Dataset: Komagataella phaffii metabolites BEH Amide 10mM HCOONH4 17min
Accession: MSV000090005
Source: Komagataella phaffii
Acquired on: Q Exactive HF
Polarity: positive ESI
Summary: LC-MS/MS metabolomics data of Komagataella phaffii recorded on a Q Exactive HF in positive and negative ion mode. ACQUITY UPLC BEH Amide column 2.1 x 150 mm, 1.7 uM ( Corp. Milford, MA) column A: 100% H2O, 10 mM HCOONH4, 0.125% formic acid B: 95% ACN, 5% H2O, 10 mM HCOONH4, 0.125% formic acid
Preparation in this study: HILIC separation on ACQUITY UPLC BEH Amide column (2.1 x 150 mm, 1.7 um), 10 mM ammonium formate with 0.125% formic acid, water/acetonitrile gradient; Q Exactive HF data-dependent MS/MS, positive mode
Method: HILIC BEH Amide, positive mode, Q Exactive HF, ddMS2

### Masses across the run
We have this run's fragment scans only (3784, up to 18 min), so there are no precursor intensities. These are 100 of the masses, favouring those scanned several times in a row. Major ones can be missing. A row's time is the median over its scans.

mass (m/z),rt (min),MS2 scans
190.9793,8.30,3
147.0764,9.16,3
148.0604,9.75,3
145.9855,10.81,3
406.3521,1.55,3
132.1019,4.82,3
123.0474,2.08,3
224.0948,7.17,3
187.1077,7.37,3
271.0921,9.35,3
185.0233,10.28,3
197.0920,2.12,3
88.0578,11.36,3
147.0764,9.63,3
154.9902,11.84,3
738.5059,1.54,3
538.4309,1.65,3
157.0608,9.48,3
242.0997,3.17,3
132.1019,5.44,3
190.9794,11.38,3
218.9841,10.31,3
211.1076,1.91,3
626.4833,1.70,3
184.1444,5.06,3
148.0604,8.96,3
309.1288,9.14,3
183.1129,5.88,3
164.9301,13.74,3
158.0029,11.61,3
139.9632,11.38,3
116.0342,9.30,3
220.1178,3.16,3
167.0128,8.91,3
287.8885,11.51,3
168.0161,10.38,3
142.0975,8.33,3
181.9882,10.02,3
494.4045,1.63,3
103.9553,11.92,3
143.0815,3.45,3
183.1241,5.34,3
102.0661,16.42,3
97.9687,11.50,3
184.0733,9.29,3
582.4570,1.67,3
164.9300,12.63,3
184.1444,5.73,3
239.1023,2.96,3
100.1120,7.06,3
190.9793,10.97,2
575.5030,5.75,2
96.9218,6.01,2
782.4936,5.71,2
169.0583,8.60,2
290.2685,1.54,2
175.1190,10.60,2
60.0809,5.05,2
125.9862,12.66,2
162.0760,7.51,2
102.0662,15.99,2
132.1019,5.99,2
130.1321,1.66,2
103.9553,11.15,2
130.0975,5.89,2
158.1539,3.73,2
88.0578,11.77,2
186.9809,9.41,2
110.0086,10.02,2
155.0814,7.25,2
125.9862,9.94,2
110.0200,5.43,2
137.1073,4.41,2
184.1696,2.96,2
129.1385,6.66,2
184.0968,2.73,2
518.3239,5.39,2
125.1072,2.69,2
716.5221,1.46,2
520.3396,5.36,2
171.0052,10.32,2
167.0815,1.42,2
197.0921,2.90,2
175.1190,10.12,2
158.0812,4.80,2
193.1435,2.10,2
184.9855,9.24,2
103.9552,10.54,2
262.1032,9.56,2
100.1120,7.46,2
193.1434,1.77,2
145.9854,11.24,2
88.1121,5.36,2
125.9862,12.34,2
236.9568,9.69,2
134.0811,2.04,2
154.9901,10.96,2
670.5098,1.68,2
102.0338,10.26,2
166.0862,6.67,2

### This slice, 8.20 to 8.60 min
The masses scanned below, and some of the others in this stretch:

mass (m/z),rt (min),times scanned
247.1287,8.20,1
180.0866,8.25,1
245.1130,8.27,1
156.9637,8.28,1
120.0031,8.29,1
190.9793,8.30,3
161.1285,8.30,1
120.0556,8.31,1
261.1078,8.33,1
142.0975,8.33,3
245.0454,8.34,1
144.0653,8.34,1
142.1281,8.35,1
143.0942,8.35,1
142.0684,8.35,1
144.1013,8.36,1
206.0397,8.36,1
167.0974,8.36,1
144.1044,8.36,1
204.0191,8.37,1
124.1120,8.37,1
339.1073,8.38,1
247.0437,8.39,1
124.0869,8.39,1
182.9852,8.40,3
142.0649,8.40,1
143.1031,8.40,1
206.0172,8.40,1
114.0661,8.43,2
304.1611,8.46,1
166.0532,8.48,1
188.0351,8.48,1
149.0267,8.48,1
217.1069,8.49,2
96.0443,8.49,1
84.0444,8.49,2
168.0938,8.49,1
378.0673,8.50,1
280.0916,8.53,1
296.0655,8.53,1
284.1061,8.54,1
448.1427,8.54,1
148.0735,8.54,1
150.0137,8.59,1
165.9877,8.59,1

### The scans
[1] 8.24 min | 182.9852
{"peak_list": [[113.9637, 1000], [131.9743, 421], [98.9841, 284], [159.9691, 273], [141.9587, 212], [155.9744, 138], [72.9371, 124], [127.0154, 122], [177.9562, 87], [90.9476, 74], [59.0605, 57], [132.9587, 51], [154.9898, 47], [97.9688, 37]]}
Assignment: Reads as inorganic or metal-containing ion. Estimated probability 0.80.

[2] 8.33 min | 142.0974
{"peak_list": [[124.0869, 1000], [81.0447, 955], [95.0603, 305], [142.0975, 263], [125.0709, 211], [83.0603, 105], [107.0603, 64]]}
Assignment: Level 2: Histidinol | C6H11N3O | [M+H]+ | NC(CO)Cc1cnc[nH]1. Belongs to Organonitrogen compounds.
Peaks:
- 142.0975 precursor
- 125.0709 C6H9N2O+ (NH3 lost)
- 124.0869 C6H10N3+ (H2O lost)
- 107.0603 C6H7N2+ (H2O + NH3 lost)
- 95.0603 C5H7N2+ (CH5NO lost)
- 83.0603 C4H7N2+ from *Cc1cnc[nH]1
- 81.0447 C4H5N2+ from *Cc1cnc[nH]1

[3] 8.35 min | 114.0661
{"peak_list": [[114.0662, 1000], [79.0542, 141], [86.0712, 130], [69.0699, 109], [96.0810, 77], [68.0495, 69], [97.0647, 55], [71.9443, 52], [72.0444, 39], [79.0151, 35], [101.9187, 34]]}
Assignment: Tentative composition C4H8N3O+. The call may need more than this one scan.

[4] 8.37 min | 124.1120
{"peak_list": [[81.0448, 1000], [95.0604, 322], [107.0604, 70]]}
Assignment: Tentative composition C8H14N+. Much of the strong signal is not assigned to this ion.

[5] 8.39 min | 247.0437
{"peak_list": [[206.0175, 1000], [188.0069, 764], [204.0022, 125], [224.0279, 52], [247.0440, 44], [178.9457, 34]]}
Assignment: Tentative formulas, best first: C8H8N4NaO4+ 0.09.

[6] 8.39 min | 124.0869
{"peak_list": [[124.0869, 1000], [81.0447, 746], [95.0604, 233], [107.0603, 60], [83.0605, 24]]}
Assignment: Comes out with scan 2, and together they fit one molecule, C6H11N3O, as [M+H]+ there and [M+H-H2O]+ here. That would make the ion C6H10N3+.
Peaks:
- 124.0869 precursor
- 107.0603 C6H7N2+ (NH3 lost)
- 95.0604 C5H7N2+ (CH3N lost)
- 81.0447 C4H5N2+ (C2H5N lost)

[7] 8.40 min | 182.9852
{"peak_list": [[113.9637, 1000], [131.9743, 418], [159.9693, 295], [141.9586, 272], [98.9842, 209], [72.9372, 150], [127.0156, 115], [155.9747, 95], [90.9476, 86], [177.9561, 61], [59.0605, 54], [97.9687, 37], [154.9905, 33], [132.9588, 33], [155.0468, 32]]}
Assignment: Reads as inorganic or metal-containing ion. Estimated probability 0.80.

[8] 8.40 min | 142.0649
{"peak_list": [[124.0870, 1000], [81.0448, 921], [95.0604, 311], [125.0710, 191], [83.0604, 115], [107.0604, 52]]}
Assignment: No annotation.

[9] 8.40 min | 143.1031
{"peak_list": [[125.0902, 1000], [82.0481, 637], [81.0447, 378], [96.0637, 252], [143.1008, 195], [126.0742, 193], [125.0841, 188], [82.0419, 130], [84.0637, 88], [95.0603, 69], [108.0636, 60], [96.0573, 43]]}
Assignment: Unknown.

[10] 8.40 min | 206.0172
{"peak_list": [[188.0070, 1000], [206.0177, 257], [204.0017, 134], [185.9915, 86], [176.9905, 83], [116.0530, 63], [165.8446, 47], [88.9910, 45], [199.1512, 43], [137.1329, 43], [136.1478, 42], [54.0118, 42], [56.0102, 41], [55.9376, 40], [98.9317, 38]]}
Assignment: Tentative formulas, best first: C6H5N3NaO4+ 0.41. Mass differences fit H2O to 188.0070.

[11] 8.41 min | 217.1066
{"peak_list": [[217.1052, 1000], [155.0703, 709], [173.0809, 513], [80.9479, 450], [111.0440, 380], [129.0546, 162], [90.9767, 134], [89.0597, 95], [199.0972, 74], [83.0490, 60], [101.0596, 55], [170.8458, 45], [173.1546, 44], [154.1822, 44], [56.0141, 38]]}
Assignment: Mass differences fit H2O to 199.0972. Low-mass fragments fit 173.0809 C8H13O4+, 155.0703 C8H11O3+, 129.0546 C6H9O3+, 111.0440 C6H7O2+, 101.0596 C5H9O2+, 89.0597 C4H9O2+, 83.0490 C5H7O+.

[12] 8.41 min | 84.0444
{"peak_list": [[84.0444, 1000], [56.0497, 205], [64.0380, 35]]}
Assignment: Ion C4H6NO+, likely [M+H]+ of C4H5NO; structure open. A better scan would help confirm this. Estimated probability 0.83.
Peaks:
- 84.0444 precursor
- 56.0497 C3H6N+ (CO lost)

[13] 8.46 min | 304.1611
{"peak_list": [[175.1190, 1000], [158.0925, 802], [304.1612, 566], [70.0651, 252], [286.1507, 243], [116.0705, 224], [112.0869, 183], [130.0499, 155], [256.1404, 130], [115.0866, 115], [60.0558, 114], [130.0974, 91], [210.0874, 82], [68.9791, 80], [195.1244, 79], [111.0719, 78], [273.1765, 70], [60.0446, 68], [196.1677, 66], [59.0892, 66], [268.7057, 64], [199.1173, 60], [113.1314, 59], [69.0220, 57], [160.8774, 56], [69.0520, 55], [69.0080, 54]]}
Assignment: Ion C11H22N5O5+, likely [M+H]+ of C11H21N5O5; structure open. Estimated probability 0.94. Likely class: Carboxylic acids and derivatives.
Peaks:
- 304.1612 precursor
- 286.1507 C11H20N5O4+ (H2O lost)
- 256.1404 C10H18N5O3+ (CH4O2 lost)
- 210.0874 C9H12N3O3+
- 195.1244 C9H15N4O+
- 175.1190 C6H15N4O2+
- 158.0925 C6H12N3O2+
- 130.0974 C5H12N3O+
- 130.0499 C5H8NO3+
- 116.0705 C5H10NO2+
- 115.0866 C5H11N2O+
- 112.0869 C5H10N3+
- 70.0651 C4H8N+
- 69.0080 C2HN2O+
- 60.0446 C2H6NO+

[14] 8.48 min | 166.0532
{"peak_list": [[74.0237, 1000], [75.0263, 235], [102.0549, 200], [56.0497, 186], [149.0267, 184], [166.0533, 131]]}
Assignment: Putatively Methionine sulfoxide (C5H11NO3S, [M+H]+): CS(=O)CCC(N)C(=O)O Isomers are not excluded. (Carboxylic acids and derivatives).
Peaks:
- 166.0533 precursor
- 149.0267 C5H9O3S+ (NH3 lost)
- 102.0549 C4H8NO2+ from *CCC(N)C(=O)O
- 74.0237 C2H4NO2+ (C3H8OS lost)
- 56.0497 C3H6N+

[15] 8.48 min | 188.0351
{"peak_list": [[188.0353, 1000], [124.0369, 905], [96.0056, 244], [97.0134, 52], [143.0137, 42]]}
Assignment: Appears at about the same time as scan 14, and together they fit one molecule, C5H11NO3S, as [M+H]+ there and [M+Na]+ here. Methionine sulfoxide, C[S+]([O-])CCC(N)C(=O)O; C5H11NO3S, [M+Na]+. No standard was run. Estimated probability 0.93. Likely class: Carboxylic acids and derivatives.
Peaks:
- 188.0353 precursor
- 143.0137 C4H8NaO2S+ (CH3NO lost)
- 124.0369 C4H7NNaO2+ (CH4OS lost)
- 96.0056 C2H3NNaO2+ (C3H8OS lost)
Candidates for C5H11NO3S [M+Na]+, with the chance of each:
- Methionine sulfoxide, C[S+]([O-])CCC(N)C(=O)O, p=93%
- other, p=7%

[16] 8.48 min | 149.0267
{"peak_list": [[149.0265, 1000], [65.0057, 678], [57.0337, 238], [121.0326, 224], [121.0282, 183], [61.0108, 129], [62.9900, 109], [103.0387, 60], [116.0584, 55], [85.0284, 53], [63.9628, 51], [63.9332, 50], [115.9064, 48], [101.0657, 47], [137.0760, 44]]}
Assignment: Appears at about the same time as scan 14, and together they fit one molecule, C5H11NO3S, as [M+H]+ there and [M+H-NH3]+ here. The ion is then C5H9O3S+.
Peaks:
- 149.0265 precursor
- 121.0326 C4H9O2S+ (CO lost)
- 103.0387 C4H7O3+ (CH2S lost)
- 85.0284 C4H5O2+ (CH4OS lost)
- 65.0057 CH5OS+ (C4H4O2 lost)
- 62.9900 CH3OS+ (C4H6O2 lost)
- 61.0108 C2H5S+ (C3H4O3 lost)
- 57.0337 C3H5O+ (C2H4O2S lost)

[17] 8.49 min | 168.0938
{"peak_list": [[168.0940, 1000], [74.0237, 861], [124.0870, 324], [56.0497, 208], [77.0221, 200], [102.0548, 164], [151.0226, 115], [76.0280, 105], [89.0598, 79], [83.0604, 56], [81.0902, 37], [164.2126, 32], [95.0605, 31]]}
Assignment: Not annotated.

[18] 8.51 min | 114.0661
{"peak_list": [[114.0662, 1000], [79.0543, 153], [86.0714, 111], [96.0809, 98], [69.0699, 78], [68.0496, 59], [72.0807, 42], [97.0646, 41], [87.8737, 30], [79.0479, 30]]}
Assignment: Tentative composition C4H8N3O+. The call may need more than this one scan.

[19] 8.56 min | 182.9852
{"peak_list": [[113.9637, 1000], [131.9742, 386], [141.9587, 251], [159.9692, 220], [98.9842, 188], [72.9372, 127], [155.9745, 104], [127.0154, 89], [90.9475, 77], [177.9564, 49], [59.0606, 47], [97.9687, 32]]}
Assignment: Reads as inorganic or metal-containing ion. Estimated probability 0.80.

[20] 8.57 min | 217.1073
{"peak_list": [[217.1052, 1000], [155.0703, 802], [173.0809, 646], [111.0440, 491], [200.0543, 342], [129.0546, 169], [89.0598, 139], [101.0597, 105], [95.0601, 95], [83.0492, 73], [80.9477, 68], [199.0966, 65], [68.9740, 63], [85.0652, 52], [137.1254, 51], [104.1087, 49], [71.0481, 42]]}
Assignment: Tentative formulas, best first: C10H17O5+ 0.90. If right, neutral C10H16O5, [M+H]+. Assuming C10H17O5+: assigned product ions: 199.0966 C10H15O4+, 173.0809 C8H13O4+, 155.0703 C8H11O3+, 129.0546 C6H9O3+, 111.0440 C6H7O2+, 101.0597 C5H9O2+, 89.0598 C4H9O2+, 85.0652 C5H9O+, 83.0492 C5H7O+.

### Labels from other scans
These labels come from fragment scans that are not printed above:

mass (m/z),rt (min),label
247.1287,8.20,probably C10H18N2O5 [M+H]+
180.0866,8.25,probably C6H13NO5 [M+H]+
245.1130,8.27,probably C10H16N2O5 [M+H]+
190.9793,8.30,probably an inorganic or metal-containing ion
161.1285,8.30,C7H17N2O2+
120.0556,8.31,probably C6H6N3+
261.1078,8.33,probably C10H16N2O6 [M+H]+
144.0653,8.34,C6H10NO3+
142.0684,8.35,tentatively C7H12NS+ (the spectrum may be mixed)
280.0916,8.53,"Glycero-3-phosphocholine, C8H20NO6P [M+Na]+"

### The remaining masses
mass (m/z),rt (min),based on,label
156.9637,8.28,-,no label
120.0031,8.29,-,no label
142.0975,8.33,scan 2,"putatively Histidinol, C6H11N3O [M+H]+"
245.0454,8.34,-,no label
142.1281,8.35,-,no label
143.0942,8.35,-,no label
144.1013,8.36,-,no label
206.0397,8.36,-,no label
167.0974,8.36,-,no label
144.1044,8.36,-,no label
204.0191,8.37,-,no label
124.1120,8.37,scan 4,tentatively C8H14N+ (the spectrum may be mixed)
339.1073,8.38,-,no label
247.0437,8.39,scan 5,no label
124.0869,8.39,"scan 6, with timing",probably [M+H-H2O]+ of the molecule that gives 142.0975 (putatively Histidinol)
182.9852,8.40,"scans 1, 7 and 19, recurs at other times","probably an inorganic or metal-containing ion (perhaps background, or a peak's tail)"
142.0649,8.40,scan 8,no label
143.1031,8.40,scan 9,no label
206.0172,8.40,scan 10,no label
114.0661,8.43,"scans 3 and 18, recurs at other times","tentatively C4H8N3O+ (perhaps background, or a peak's tail)"
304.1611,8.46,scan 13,probably C11H21N5O5 [M+H]+
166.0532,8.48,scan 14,"putatively Methionine sulfoxide, C5H11NO3S [M+H]+"
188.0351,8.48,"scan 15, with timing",probably [M+Na]+ of the molecule that gives 166.0532 (putatively Methionine sulfoxide)
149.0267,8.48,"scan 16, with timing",probably [M+H-NH3]+ of the molecule that gives 166.0532 (putatively Methionine sulfoxide)
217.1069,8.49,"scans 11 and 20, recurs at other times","no label (perhaps background, or a peak's tail)"
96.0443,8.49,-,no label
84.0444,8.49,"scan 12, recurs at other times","probably C4H5NO [M+H]+ (perhaps background, or a peak's tail)"
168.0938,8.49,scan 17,no label
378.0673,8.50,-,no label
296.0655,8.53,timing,probably [M+K]+ of the molecule that gives 280.0916 (Glycero-3-phosphocholine)
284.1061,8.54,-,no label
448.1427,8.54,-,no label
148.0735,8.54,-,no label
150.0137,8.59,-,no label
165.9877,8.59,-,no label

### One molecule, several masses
- At 8.33 min, 2 masses probably come from one molecule, putatively Histidinol (C6H11N3O): 142.0975 [M+H]+ and 124.0869 [M+H-H2O]+.
- At 8.48 min, 3 masses probably come from one molecule, putatively Methionine sulfoxide (C5H11NO3S): 166.0532 [M+H]+, 188.0351 [M+Na]+ and 149.0267 [M+H-NH3]+.
- At 8.53 min, 2 masses probably come from one molecule, Glycero-3-phosphocholine (C8H20NO6P): 280.0916 [M+Na]+ and 296.0655 [M+K]+.